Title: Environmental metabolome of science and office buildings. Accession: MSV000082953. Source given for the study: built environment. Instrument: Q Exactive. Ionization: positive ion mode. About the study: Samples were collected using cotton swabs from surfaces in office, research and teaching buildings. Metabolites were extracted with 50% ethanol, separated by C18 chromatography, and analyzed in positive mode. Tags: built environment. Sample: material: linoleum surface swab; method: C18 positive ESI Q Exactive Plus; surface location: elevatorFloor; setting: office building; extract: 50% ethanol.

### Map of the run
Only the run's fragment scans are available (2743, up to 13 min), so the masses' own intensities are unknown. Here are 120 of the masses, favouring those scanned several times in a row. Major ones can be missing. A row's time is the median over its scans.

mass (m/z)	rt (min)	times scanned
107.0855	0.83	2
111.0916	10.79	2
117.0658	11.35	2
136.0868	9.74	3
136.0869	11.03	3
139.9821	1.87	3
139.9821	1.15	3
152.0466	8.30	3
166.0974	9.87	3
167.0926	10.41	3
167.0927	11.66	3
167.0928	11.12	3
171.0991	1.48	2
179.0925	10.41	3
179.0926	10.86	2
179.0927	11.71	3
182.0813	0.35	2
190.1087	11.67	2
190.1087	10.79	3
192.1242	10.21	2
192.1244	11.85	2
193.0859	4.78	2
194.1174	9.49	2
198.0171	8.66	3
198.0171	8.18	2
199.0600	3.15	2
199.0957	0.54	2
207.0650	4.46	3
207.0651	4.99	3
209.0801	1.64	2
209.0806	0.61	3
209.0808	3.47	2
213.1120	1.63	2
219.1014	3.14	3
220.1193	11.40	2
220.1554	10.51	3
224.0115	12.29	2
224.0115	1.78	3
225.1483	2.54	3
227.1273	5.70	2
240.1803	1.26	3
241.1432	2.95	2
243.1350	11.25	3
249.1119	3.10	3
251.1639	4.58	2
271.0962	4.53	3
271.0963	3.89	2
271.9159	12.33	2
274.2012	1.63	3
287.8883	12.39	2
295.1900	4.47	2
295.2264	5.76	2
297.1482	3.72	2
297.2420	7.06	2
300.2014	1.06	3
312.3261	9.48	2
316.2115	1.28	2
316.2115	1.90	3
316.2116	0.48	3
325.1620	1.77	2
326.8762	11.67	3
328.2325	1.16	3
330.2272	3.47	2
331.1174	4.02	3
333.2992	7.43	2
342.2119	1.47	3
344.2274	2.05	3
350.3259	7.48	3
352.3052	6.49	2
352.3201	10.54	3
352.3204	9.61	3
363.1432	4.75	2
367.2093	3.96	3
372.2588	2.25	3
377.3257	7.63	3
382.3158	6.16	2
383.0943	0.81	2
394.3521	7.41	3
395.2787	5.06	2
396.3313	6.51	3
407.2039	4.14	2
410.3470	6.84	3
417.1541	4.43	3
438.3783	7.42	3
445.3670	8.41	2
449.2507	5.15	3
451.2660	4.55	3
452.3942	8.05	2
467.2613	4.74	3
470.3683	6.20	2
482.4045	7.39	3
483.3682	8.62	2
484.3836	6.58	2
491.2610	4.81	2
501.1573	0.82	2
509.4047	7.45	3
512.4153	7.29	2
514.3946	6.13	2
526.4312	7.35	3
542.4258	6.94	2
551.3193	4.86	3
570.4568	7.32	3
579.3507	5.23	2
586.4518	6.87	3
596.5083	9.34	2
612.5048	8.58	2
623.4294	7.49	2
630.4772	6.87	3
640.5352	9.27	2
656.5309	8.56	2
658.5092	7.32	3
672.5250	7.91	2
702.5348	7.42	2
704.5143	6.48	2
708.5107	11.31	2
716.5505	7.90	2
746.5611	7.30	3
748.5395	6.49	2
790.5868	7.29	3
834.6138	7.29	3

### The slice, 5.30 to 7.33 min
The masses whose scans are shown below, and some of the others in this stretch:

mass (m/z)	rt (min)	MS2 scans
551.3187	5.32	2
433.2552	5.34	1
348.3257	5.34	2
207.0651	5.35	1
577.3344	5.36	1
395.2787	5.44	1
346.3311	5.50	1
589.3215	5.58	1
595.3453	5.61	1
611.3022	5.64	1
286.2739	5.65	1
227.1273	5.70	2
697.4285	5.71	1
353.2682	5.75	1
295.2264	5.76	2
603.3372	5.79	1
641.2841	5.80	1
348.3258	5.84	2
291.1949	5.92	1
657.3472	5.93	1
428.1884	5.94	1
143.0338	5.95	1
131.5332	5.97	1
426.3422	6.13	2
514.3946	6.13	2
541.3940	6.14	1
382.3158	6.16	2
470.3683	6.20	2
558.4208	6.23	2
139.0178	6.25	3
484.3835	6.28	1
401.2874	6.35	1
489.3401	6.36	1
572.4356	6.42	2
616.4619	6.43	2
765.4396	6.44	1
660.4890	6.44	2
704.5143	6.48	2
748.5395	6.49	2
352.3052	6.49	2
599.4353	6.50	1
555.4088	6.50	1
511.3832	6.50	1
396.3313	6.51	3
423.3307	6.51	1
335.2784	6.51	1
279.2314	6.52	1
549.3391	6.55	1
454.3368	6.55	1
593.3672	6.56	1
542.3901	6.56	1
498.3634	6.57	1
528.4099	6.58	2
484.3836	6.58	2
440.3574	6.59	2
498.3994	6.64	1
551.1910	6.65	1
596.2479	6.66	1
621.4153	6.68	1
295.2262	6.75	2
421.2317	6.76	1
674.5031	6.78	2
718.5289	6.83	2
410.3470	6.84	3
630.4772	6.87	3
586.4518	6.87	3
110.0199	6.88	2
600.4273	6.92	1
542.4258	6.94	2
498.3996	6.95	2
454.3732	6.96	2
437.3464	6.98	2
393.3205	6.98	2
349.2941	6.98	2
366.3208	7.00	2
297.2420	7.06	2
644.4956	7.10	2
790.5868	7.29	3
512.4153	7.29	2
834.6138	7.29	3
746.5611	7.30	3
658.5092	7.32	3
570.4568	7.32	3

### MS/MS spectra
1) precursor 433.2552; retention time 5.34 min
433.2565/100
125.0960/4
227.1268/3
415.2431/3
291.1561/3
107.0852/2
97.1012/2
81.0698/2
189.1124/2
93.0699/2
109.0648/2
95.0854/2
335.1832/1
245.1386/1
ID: Ion C23H38NaO6+, likely [M+Na]+ of C23H38O6; structure open. Estimated probability 0.86.
Fragment ions:
433.2565 = C23H38NaO6+ precursor
335.1832 = C17H28NaO5+ (loss of C6H10O)
291.1561 = C15H24NaO4+
245.1386 = C12H21O5+
227.1268 = C12H19O4+
189.1124 = C9H17O4+
125.0960 = C8H13O+
109.0648 = C7H9O+
107.0852 = C8H11+
97.1012 = C7H13+
95.0854 = C7H11+
93.0699 = C7H9+
81.0698 = C6H9+

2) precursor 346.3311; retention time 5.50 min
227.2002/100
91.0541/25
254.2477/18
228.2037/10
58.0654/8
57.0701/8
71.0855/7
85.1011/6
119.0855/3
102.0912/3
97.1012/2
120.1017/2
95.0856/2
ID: By mass alone: 91.0541 C7H7+, 85.1011 C6H13+, 71.0855 C5H11+, 58.0654 C3H8N+, 57.0701 C4H9+. Commonly read as 91.0541 (benzyl or tropylium), though other structures fit. Candidate ion formulas, none certain: C20H44NO3+, score 0.18.

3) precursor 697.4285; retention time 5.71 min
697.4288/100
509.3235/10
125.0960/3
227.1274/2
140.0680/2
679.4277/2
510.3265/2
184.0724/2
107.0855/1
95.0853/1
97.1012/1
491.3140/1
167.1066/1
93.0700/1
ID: By mass alone: 167.1066 C10H15O2+, 125.0960 C8H13O+, 107.0855 C8H11+, 97.1012 C7H13+, 95.0853 C7H11+, 93.0700 C7H9+.

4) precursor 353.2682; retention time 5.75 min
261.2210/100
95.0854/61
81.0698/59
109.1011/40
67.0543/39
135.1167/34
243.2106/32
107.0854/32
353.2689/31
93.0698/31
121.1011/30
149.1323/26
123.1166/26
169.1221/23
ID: A weak lead: MG 18:3, C21H36O4, [M+H]+. Estimated probability 0.51.
Fragment ions:
353.2689 = C21H37O4+ precursor
261.2210 = C18H29O+ (loss of C3H8O3)
243.2106 = C18H27+
169.1221 = C10H17O2+
149.1323 = C11H17+
135.1167 = C10H15+
123.1166 = C9H15+
121.1011 = C9H13+
109.1011 = C8H13+
107.0854 = C8H11+
95.0854 = C7H11+
93.0698 = C7H9+
81.0698 = C6H9+
67.0543 = C5H7+

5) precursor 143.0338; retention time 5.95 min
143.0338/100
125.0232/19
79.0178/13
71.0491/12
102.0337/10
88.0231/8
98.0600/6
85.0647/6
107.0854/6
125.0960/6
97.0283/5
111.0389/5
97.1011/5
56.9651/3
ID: Ion C6H7O4+, likely [M+H]+ of C6H6O4; structure open.

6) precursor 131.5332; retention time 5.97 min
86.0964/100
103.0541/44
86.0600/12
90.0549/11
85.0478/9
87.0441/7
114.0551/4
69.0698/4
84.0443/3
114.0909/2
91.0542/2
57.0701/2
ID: No annotation.

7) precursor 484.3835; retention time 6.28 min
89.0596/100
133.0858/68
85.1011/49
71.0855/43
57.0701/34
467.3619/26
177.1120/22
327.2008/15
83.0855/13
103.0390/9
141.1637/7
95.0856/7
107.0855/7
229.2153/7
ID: Tentatively CCCCCCCCCCOCCOCCOCCOCCOCCOCCOCCO or a related isomer (C24H50O8, [M+NH4]+). Estimated probability 0.66. Class: Organooxygen compounds.
Fragment ions:
327.2008 = C14H31O8+
229.2153 = C14H29O2+
177.1120 = C8H17O4+
141.1637 = C10H21+
133.0858 = C6H13O3+
107.0855 = C8H11+
103.0390 = C4H7O3+
95.0856 = C7H11+
89.0596 = C4H9O2+
85.1011 = C6H13+
83.0855 = C6H11+
71.0855 = C5H11+
57.0701 = C4H9+

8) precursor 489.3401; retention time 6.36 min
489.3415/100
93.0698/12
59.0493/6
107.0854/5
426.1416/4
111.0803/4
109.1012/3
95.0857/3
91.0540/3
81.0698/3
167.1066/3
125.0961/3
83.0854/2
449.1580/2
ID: Appears at about the same time as scan 7, and together they fit one molecule, C24H50O8, as [M+NH4]+ there and [M+Na]+ here. Tentatively CCCCCCCCCCOCCOCCOCCOCCOCCOCCOCCO or a related isomer (C24H50O8, [M+Na]+). Estimated probability 0.56. Class: Organooxygen compounds. This ion alone may not settle the call.
Fragment ions:
489.3415 = C24H50NaO8+ precursor
167.1066 = C10H15O2+
125.0961 = C8H13O+
111.0803 = C7H11O+
109.1012 = C8H13+
107.0854 = C8H11+
95.0857 = C7H11+
93.0698 = C7H9+
91.0540 = C7H7+
83.0854 = C6H11+
81.0698 = C6H9+
59.0493 = C3H7O+

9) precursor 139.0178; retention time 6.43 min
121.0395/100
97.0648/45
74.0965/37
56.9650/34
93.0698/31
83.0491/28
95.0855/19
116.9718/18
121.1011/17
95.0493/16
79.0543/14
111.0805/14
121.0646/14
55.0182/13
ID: Unassigned.

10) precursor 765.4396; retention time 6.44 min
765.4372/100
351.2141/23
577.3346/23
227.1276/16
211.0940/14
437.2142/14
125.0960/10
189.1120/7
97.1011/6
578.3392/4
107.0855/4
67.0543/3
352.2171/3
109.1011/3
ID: Ion C39H66NaO13+, likely [M+Na]+ of C39H66O13; structure open. Estimated probability 0.81.
Fragment ions:
765.4372 = C39H66NaO13+ precursor
437.2142 = C21H34NaO8+
351.2141 = C18H32NaO5+
227.1276 = C12H19O4+
211.0940 = C9H16NaO4+
189.1120 = C9H17O4+
125.0960 = C8H13O+
109.1011 = C8H13+
107.0855 = C8H11+
97.1011 = C7H13+
67.0543 = C5H7+

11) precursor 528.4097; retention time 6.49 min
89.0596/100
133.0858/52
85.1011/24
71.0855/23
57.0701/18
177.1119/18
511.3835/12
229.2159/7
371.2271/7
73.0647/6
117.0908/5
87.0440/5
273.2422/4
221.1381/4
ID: Likely CCCCCCCCCCOCCOCCOCCOCCOCCOCCOCCOCCO or a close isomer (C26H54O9, [M+NH4]+). Estimated probability 0.71. Class: Organooxygen compounds.
Fragment ions:
511.3835 = C26H55O9+ (loss of NH3)
371.2271 = C16H35O9+
273.2422 = C16H33O3+
229.2159 = C14H29O2+
177.1119 = C8H17O4+
133.0858 = C6H13O3+
117.0908 = C6H13O2+
89.0596 = C4H9O2+
87.0440 = C4H7O2+
85.1011 = C6H13+
73.0647 = C4H9O+
71.0855 = C5H11+
57.0701 = C4H9+

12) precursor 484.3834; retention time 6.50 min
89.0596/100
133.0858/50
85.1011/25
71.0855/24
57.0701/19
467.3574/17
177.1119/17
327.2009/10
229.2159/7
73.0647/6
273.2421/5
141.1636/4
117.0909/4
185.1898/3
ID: Tentatively CCCCCCCCCCOCCOCCOCCOCCOCCOCCOCCO or a related isomer (C24H50O8, [M+NH4]+). Estimated probability 0.68. Class: Organooxygen compounds.
Fragment ions:
467.3574 = C24H51O8+ (loss of NH3)
327.2009 = C14H31O8+
229.2159 = C14H29O2+
177.1119 = C8H17O4+
133.0858 = C6H13O3+
89.0596 = C4H9O2+
85.1011 = C6H13+
73.0647 = C4H9O+
71.0855 = C5H11+
57.0701 = C4H9+

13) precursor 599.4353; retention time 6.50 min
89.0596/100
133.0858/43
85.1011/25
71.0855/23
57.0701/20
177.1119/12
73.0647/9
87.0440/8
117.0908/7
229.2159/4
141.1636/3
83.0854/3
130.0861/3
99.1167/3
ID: Tentatively CCCCCCCCCCOCCOCCOCCOCCOCCOCCOCCOCCOCCOCCO or a related isomer (C30H62O11, [M+H]+). Estimated probability 0.61. Class: Organooxygen compounds.
Fragment ions:
177.1119 = C8H17O4+
133.0858 = C6H13O3+
117.0908 = C6H13O2+
89.0596 = C4H9O2+
87.0440 = C4H7O2+
85.1011 = C6H13+
73.0647 = C4H9O+
71.0855 = C5H11+
57.0701 = C4H9+

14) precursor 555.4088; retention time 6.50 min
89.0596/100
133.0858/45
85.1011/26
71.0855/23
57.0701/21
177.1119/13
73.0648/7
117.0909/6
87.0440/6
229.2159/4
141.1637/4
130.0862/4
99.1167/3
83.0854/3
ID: Tentatively CCCCCCCCCCOCCOCCOCCOCCOCCOCCOCCOCCOCCO or a related isomer (C28H58O10, [M+H]+). Estimated probability 0.52. Class: Organooxygen compounds.
Fragment ions:
229.2159 = C14H29O2+
177.1119 = C8H17O4+
133.0858 = C6H13O3+
117.0909 = C6H13O2+
89.0596 = C4H9O2+
87.0440 = C4H7O2+
85.1011 = C6H13+
73.0648 = C4H9O+
71.0855 = C5H11+
57.0701 = C4H9+

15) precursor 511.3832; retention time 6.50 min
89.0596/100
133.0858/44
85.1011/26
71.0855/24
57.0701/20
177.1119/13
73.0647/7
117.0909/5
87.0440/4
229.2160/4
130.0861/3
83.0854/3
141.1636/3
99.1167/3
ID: Comes out with scan 11, and the two masses fit one molecule, C26H54O9, as [M+NH4]+ there and [M+H]+ here. Tentatively CCCCCCCCCCOCCOCCOCCOCCOCCOCCOCCOCCO or a related isomer (C26H54O9, [M+H]+). Estimated probability 0.62. Class: Organooxygen compounds.
Fragment ions:
229.2160 = C14H29O2+
177.1119 = C8H17O4+
133.0858 = C6H13O3+
117.0909 = C6H13O2+
89.0596 = C4H9O2+
87.0440 = C4H7O2+
85.1011 = C6H13+
73.0647 = C4H9O+
71.0855 = C5H11+
57.0701 = C4H9+

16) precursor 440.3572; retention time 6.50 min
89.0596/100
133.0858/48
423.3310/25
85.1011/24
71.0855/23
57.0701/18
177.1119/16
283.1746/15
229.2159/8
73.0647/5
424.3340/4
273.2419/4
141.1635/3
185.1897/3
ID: Tentatively CCCCCCCCCCOCCOCCOCCOCCOCCOCCO or a related isomer (C22H46O7, [M+NH4]+). Estimated probability 0.64. Class: Organooxygen compounds.
Fragment ions:
423.3310 = C22H47O7+ (loss of NH3)
283.1746 = C12H27O7+
229.2159 = C14H29O2+
177.1119 = C8H17O4+
133.0858 = C6H13O3+
89.0596 = C4H9O2+
85.1011 = C6H13+
73.0647 = C4H9O+
71.0855 = C5H11+
57.0701 = C4H9+

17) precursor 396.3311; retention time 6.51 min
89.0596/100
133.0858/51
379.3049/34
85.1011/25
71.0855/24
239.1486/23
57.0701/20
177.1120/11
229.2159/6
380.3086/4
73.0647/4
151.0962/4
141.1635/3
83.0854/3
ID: Tentatively 2-[2-[2-[2-(2-decoxyethoxy)ethoxy]ethoxy]ethoxy]ethanol, CCCCCCCCCCOCCOCCOCCOCCOCCO or a related isomer (C20H42O6, [M+NH4]+). Estimated probability 0.53. Class: Organooxygen compounds.
Fragment ions:
379.3049 = C20H43O6+ (loss of NH3)
239.1486 = C10H23O6+
177.1120 = C8H17O4+
133.0858 = C6H13O3+
89.0596 = C4H9O2+
85.1011 = C6H13+
73.0647 = C4H9O+
71.0855 = C5H11+
57.0701 = C4H9+

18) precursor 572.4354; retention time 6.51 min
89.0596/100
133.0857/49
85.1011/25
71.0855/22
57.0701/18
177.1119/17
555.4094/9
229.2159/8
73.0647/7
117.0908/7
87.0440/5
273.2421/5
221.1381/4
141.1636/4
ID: Elutes with scan 14, and together they fit one molecule, C28H58O10, as [M+H]+ there and [M+NH4]+ here. Tentatively CCCCCCCCCCOCCOCCOCCOCCOCCOCCOCCOCCOCCO or a related isomer (C28H58O10, [M+NH4]+). Estimated probability 0.54. Class: Organooxygen compounds.
Fragment ions:
555.4094 = C28H59O10+ (loss of NH3)
273.2421 = C16H33O3+
229.2159 = C14H29O2+
221.1381 = C10H21O5+
177.1119 = C8H17O4+
133.0857 = C6H13O3+
117.0908 = C6H13O2+
89.0596 = C4H9O2+
87.0440 = C4H7O2+
85.1011 = C6H13+
73.0647 = C4H9O+
71.0855 = C5H11+
57.0701 = C4H9+

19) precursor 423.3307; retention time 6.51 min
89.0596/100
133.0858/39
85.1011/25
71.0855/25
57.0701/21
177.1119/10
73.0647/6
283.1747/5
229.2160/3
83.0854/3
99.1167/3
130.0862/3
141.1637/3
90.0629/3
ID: Elutes with scan 16, and together they fit one molecule, C22H46O7, as [M+NH4]+ there and [M+H]+ here. Tentatively CCCCCCCCCCOCCOCCOCCOCCOCCOCCO or a related isomer (C22H46O7, [M+H]+). Estimated probability 0.60. Class: Organooxygen compounds.
Fragment ions:
283.1747 = C12H27O7+
177.1119 = C8H17O4+
133.0858 = C6H13O3+
89.0596 = C4H9O2+
85.1011 = C6H13+
73.0647 = C4H9O+
71.0855 = C5H11+
57.0701 = C4H9+

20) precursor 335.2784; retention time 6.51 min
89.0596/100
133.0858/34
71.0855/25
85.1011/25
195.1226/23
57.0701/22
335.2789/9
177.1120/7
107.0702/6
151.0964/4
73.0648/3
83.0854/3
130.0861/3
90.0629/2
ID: Tentatively 2-[2-[2-(2-decoxyethoxy)ethoxy]ethoxy]ethanol, CCCCCCCCCCOCCOCCOCCOCCO or a related isomer (C18H38O5, [M+H]+). Estimated probability 0.70. Class: Organooxygen compounds.
Fragment ions:
335.2789 = C18H39O5+ precursor
195.1226 = C8H19O5+
151.0964 = C6H15O4+
107.0702 = C4H11O3+
85.1011 = C6H13+
71.0855 = C5H11+
57.0701 = C4H9+

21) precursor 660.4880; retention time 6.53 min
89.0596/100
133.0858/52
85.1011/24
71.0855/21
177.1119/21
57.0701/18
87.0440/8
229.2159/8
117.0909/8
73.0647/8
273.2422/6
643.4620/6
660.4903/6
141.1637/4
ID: Tentatively CCCCCCCCCCOCCOCCOCCOCCOCCOCCOCCOCCOCCOCCOCCO or a related isomer (C32H66O12, [M+NH4]+). Estimated probability 0.61. Class: Organooxygen compounds.
Fragment ions:
660.4903 = C32H70NO12+ precursor
643.4620 = C32H67O12+ (loss of NH3)
273.2422 = C16H33O3+
229.2159 = C14H29O2+
177.1119 = C8H17O4+
141.1637 = C10H21+
133.0858 = C6H13O3+
117.0909 = C6H13O2+
89.0596 = C4H9O2+
87.0440 = C4H7O2+
85.1011 = C6H13+
73.0647 = C4H9O+
71.0855 = C5H11+
57.0701 = C4H9+

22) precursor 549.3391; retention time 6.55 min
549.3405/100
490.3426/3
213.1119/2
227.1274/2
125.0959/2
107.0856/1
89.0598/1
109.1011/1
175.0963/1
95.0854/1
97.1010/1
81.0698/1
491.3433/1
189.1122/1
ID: Comes out with scan 11, and together they fit one molecule, C26H54O9, as [M+NH4]+ there and [M+K]+ here. The ion is then C26H54KO9+.
Fragment ions:
549.3405 = C26H54KO9+ precursor
227.1274 = C12H19O4+
213.1119 = C11H17O4+
189.1122 = C9H17O4+
175.0963 = C8H15O4+
125.0959 = C8H13O+
109.1011 = C8H13+
107.0856 = C8H11+
97.1010 = C7H13+
95.0854 = C7H11+
89.0598 = C4H9O2+
81.0698 = C6H9+

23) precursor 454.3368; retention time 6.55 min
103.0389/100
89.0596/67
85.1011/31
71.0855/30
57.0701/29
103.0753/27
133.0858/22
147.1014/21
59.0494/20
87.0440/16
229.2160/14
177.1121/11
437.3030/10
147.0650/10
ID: Tentatively CCCCCCCCCCOCCOCCOCCOCCOCCOCC(=O)O or a related isomer (C22H44O8, [M+NH4]+). Estimated probability 0.56. Class: Carboxylic acids and derivatives.
Fragment ions:
229.2160 = C14H29O2+
177.1121 = C8H17O4+
147.1014 = C7H15O3+
147.0650 = C6H11O4+
133.0858 = C6H13O3+
103.0753 = C5H11O2+
103.0389 = C4H7O3+
89.0596 = C4H9O2+
87.0440 = C4H7O2+
85.1011 = C6H13+
71.0855 = C5H11+
59.0494 = C3H7O+
57.0701 = C4H9+

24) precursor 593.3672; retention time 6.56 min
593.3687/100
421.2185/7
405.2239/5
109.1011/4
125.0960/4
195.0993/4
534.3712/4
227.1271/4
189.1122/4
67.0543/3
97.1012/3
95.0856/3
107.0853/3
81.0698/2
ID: Ion formula probably C33H53O9+. This spectrum alone may not be enough to confirm it. Estimated probability 0.66.
Fragment ions:
593.3687 = C33H53O9+ precursor
227.1271 = C12H19O4+
189.1122 = C9H17O4+
125.0960 = C8H13O+
109.1011 = C8H13+
107.0853 = C8H11+
97.1012 = C7H13+
95.0856 = C7H11+
81.0698 = C6H9+
67.0543 = C5H7+

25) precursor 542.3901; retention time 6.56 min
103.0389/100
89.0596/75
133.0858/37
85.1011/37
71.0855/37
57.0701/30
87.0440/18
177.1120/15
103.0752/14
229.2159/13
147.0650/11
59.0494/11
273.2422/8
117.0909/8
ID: Tentatively CCCCCCCCCCOCCOCCOCCOCCOCCOCCOCCOCC(=O)O or a related isomer (C26H52O10, [M+NH4]+). Estimated probability 0.68. Class: Carboxylic acids and derivatives.
Fragment ions:
273.2422 = C16H33O3+
229.2159 = C14H29O2+
177.1120 = C8H17O4+
147.0650 = C6H11O4+
133.0858 = C6H13O3+
117.0909 = C6H13O2+
103.0752 = C5H11O2+
103.0389 = C4H7O3+
89.0596 = C4H9O2+
87.0440 = C4H7O2+
85.1011 = C6H13+
71.0855 = C5H11+
59.0494 = C3H7O+
57.0701 = C4H9+

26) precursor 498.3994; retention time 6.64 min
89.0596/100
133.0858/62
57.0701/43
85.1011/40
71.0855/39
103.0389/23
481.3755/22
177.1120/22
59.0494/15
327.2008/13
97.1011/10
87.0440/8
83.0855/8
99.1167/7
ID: Tentatively CCCCCCCCCCCOCCOCCOCCOCCOCCOCCOCCO or a related isomer (C25H52O8, [M+NH4]+). Estimated probability 0.52. Class: Organooxygen compounds.
Fragment ions:
327.2008 = C14H31O8+
177.1120 = C8H17O4+
133.0858 = C6H13O3+
103.0389 = C4H7O3+
99.1167 = C7H15+
97.1011 = C7H13+
89.0596 = C4H9O2+
87.0440 = C4H7O2+
85.1011 = C6H13+
83.0855 = C6H11+
71.0855 = C5H11+
59.0494 = C3H7O+
57.0701 = C4H9+

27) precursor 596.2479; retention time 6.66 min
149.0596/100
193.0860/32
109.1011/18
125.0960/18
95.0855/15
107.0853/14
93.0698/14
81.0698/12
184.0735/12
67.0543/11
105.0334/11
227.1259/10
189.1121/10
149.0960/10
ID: By mass alone: 149.0960 C10H13O+, 125.0960 C8H13O+, 109.1011 C8H13+, 107.0853 C8H11+, 95.0855 C7H11+, 93.0698 C7H9+, 81.0698 C6H9+, 67.0543 C5H7+.

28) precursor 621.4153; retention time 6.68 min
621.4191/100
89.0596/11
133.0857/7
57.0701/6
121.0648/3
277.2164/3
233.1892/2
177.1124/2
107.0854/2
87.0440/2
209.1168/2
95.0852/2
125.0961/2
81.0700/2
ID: By mass alone: 133.0857 C6H13O3+, 125.0961 C8H13O+, 121.0648 C8H9O+, 107.0854 C8H11+, 95.0852 C7H11+, 89.0596 C4H9O2+, 87.0440 C4H7O2+, 81.0700 C6H9+, 57.0701 C4H9+. Commonly read as 133.0857 (polyethylene glycol unit), 89.0596 (polyethylene glycol unit), though other structures fit.

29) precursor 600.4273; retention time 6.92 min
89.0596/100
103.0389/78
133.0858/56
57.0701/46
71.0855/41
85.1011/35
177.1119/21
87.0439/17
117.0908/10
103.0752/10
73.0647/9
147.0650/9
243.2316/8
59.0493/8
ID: By mass alone: 147.0650 C6H11O4+, 133.0858 C6H13O3+, 117.0908 C6H13O2+, 103.0752 C5H11O2+, 103.0389 C4H7O3+, 89.0596 C4H9O2+, 87.0439 C4H7O2+, 85.1011 C6H13+, 73.0647 C4H9O+, 71.0855 C5H11+, 59.0493 C3H7O+, 57.0701 C4H9+. Commonly read as 133.0858 (polyethylene glycol unit), 89.0596 (polyethylene glycol unit), though other structures fit.

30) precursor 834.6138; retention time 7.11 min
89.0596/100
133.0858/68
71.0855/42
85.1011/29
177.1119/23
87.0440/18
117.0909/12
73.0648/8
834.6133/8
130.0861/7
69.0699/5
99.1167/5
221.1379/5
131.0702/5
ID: Tentatively CCCCCCCCCCCCCOCCOCCOCCOCCOCCOCCOCCOCCOCCOCCOCCOCCOCCOCCO or a related isomer (C41H84O15, [M+NH4]+). Estimated probability 0.51. Class: Organooxygen compounds.
Structure candidates for C41H84O15 [M+NH4]+, most likely first:
CCCCCCCCCCCCCOCCOCCOCCOCCOCCOCCOCCOCCOCCOCCOCCOCCOCCOCCO, p=0.37
CC(C)CCCCCCCCCCOCCOCCOCCOCCOCCOCCOCCOCCOCCOCCOCCOCCOCCOCCO, p=0.05
other, p=0.58
Fragment ions:
834.6133 = C41H88NO15+ precursor
221.1379 = C10H21O5+
177.1119 = C8H17O4+
133.0858 = C6H13O3+
131.0702 = C6H11O3+
117.0909 = C6H13O2+
99.1167 = C7H15+
89.0596 = C4H9O2+
87.0440 = C4H7O2+
85.1011 = C6H13+
73.0648 = C4H9O+
71.0855 = C5H11+
69.0699 = C5H9+

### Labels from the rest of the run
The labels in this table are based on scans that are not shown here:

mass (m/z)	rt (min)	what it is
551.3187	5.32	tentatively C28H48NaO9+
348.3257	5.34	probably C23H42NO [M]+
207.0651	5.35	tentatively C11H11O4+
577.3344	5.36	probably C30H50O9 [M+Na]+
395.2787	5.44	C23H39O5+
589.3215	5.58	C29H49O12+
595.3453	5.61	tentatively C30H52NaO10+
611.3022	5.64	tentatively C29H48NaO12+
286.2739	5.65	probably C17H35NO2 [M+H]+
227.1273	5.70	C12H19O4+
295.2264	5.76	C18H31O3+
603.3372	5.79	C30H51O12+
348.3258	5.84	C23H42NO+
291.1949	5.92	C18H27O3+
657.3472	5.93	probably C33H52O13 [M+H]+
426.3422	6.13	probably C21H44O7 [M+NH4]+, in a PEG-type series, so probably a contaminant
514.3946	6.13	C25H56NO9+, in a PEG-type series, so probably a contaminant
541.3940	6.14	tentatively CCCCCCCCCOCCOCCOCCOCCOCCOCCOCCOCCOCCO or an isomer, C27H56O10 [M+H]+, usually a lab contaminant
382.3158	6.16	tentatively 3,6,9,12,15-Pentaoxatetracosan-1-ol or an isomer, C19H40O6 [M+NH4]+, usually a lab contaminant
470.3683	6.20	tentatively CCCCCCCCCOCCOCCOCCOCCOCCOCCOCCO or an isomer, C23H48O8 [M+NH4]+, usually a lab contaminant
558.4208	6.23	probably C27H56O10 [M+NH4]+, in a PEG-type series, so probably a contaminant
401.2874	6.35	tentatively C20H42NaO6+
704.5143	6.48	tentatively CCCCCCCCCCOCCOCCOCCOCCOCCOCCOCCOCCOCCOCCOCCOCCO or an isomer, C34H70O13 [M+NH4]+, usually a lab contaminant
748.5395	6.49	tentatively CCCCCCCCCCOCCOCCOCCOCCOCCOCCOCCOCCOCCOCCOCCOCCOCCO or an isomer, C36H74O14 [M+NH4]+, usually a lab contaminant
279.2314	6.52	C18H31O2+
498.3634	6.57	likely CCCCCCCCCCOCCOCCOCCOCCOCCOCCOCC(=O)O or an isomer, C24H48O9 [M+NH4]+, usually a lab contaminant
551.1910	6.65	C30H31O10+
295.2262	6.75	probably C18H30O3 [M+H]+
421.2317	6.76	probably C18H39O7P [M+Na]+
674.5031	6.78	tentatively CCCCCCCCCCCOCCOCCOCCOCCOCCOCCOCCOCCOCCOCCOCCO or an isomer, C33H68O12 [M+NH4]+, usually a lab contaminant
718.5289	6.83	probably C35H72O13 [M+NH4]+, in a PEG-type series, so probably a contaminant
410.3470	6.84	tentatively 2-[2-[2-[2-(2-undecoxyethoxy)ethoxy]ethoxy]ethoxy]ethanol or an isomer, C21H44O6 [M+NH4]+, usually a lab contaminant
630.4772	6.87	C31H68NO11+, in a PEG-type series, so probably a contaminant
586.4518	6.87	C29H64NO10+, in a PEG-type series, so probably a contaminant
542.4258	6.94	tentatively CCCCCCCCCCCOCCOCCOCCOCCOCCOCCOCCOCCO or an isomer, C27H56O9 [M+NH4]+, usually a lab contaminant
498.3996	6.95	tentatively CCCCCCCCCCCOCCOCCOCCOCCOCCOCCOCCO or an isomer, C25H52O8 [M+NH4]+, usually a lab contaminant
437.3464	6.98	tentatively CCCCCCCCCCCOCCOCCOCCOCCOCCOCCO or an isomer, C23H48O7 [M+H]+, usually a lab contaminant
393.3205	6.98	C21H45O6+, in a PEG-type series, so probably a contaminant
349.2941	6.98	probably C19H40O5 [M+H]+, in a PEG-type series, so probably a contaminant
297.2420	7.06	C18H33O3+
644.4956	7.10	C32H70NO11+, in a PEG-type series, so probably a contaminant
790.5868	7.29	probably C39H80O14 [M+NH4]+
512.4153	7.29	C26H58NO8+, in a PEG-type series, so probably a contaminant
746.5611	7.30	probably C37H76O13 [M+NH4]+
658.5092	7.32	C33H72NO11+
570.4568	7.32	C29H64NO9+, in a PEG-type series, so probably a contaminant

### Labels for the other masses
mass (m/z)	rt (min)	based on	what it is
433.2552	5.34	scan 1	probably C23H38O6 [M+Na]+
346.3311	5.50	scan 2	unlabelled
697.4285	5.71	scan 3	unlabelled
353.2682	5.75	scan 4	tentatively MG 18:3, C21H36O4 [M+H]+
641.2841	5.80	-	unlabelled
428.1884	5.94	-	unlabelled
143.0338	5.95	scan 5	probably C6H6O4 [M+H]+
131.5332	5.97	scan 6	unlabelled
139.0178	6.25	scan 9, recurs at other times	unlabelled (perhaps background, or a peak's tail)
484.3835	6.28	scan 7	tentatively CCCCCCCCCCOCCOCCOCCOCCOCCOCCOCCO or an isomer, C24H50O8 [M+NH4]+, usually a lab contaminant
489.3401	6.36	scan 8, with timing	probably [M+Na]+ of the molecule that gives 484.3835 (tentatively CCCCCCCCCCOCCOCCOCCOCCOCCOCCOCCO or an isomer), usually a lab contaminant
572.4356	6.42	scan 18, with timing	probably [M+NH4]+ of the molecule that gives 555.4088 (tentatively CCCCCCCCCCOCCOCCOCCOCCOCCOCCOCCOCCOCCO or an isomer), usually a lab contaminant
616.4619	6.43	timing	probably [M+NH4]+ of the molecule that gives 599.4353 (tentatively CCCCCCCCCCOCCOCCOCCOCCOCCOCCOCCOCCOCCOCCO or an isomer), usually a lab contaminant
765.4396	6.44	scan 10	probably C39H66O13 [M+Na]+
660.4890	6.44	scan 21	tentatively CCCCCCCCCCOCCOCCOCCOCCOCCOCCOCCOCCOCCOCCOCCO or an isomer, C32H66O12 [M+NH4]+, usually a lab contaminant
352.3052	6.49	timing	probably [M+NH4]+ of the molecule that gives 335.2784 (C18H38O5), usually a lab contaminant
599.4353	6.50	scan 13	tentatively CCCCCCCCCCOCCOCCOCCOCCOCCOCCOCCOCCOCCOCCO or an isomer, C30H62O11 [M+H]+, usually a lab contaminant
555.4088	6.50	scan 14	tentatively CCCCCCCCCCOCCOCCOCCOCCOCCOCCOCCOCCOCCO or an isomer, C28H58O10 [M+H]+, usually a lab contaminant
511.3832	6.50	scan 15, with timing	probably [M+H]+ of the molecule that gives 528.4099 (likely CCCCCCCCCCOCCOCCOCCOCCOCCOCCOCCOCCO or an isomer), usually a lab contaminant
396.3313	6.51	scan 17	tentatively 2-[2-[2-[2-(2-decoxyethoxy)ethoxy]ethoxy]ethoxy]ethanol or an isomer, C20H42O6 [M+NH4]+, usually a lab contaminant
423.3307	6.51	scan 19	tentatively CCCCCCCCCCOCCOCCOCCOCCOCCOCCO or an isomer, C22H46O7 [M+H]+, usually a lab contaminant
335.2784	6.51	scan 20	tentatively 2-[2-[2-(2-decoxyethoxy)ethoxy]ethoxy]ethanol or an isomer, C18H38O5 [M+H]+, usually a lab contaminant
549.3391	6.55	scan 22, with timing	probably [M+K]+ of the molecule that gives 528.4099 (likely CCCCCCCCCCOCCOCCOCCOCCOCCOCCOCCOCCO or an isomer), usually a lab contaminant
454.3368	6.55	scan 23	tentatively CCCCCCCCCCOCCOCCOCCOCCOCCOCC(=O)O or an isomer, C22H44O8 [M+NH4]+, usually a lab contaminant
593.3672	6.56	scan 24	tentatively C33H53O9+
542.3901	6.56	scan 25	tentatively CCCCCCCCCCOCCOCCOCCOCCOCCOCCOCCOCC(=O)O or an isomer, C26H52O10 [M+NH4]+, usually a lab contaminant
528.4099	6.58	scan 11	likely CCCCCCCCCCOCCOCCOCCOCCOCCOCCOCCOCCO or an isomer, C26H54O9 [M+NH4]+, usually a lab contaminant
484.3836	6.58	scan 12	tentatively CCCCCCCCCCOCCOCCOCCOCCOCCOCCOCCO or an isomer, C24H50O8 [M+NH4]+, usually a lab contaminant
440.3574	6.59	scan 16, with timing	probably [M+NH4]+ of the molecule that gives 423.3307 (tentatively CCCCCCCCCCOCCOCCOCCOCCOCCOCCO or an isomer), usually a lab contaminant
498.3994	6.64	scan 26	tentatively CCCCCCCCCCCOCCOCCOCCOCCOCCOCCOCCO or an isomer, C25H52O8 [M+NH4]+, usually a lab contaminant
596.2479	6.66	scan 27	unlabelled
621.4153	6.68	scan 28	unlabelled
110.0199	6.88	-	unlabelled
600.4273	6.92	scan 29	unlabelled
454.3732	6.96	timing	probably [M+NH4]+ of the molecule that gives 437.3464 (tentatively CCCCCCCCCCCOCCOCCOCCOCCOCCOCCO or an isomer), usually a lab contaminant
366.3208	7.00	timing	probably [M+NH4]+ of the molecule that gives 349.2941 (C19H40O5), in a PEG-type series, so probably a contaminant
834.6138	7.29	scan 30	tentatively CCCCCCCCCCCCCOCCOCCOCCOCCOCCOCCOCCOCCOCCOCCOCCOCCOCCOCCO or an isomer, C41H84O15 [M+NH4]+, usually a lab contaminant

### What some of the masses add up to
- At 6.28 min, 2 masses probably come from one molecule, tentatively CCCCCCCCCCOCCOCCOCCOCCOCCOCCOCCO or an isomer (C24H50O8), usually a lab contaminant: 484.3835 [M+NH4]+ and 489.3401 [M+Na]+.
- At 6.50 min, 2 masses probably come from one molecule, tentatively CCCCCCCCCCOCCOCCOCCOCCOCCOCCOCCOCCOCCOCCO or an isomer (C30H62O11), usually a lab contaminant: 599.4353 [M+H]+ and 616.4619 [M+NH4]+.
- At 6.50 min, 2 masses probably come from one molecule, tentatively CCCCCCCCCCOCCOCCOCCOCCOCCOCCOCCOCCOCCO or an isomer (C28H58O10), usually a lab contaminant: 555.4088 [M+H]+ and 572.4356 [M+NH4]+.
- At 6.51 min, 2 masses probably come from one molecule, tentatively CCCCCCCCCCOCCOCCOCCOCCOCCOCCO or an isomer (C22H46O7), usually a lab contaminant: 423.3307 [M+H]+ and 440.3574 [M+NH4]+.
- At 6.51 min, 2 masses probably come from one molecule, tentatively 2-[2-[2-(2-decoxyethoxy)ethoxy]ethoxy]ethanol or an isomer (C18H38O5), usually a lab contaminant: 335.2784 [M+H]+ and 352.3052 [M+NH4]+.
- At 6.58 min, 3 masses probably come from one molecule, likely CCCCCCCCCCOCCOCCOCCOCCOCCOCCOCCOCCO or an isomer (C26H54O9), usually a lab contaminant: 528.4099 [M+NH4]+, 511.3832 [M+H]+ and 549.3391 [M+K]+.
- At 6.98 min, 2 masses probably come from one molecule, tentatively CCCCCCCCCCCOCCOCCOCCOCCOCCOCCO or an isomer (C23H48O7), usually a lab contaminant: 437.3464 [M+H]+ and 454.3732 [M+NH4]+.
- At 6.98 min, 2 masses probably come from one molecule, C19H40O5, in a PEG-type series, so probably a contaminant: 349.2941 [M+H]+ and 366.3208 [M+NH4]+.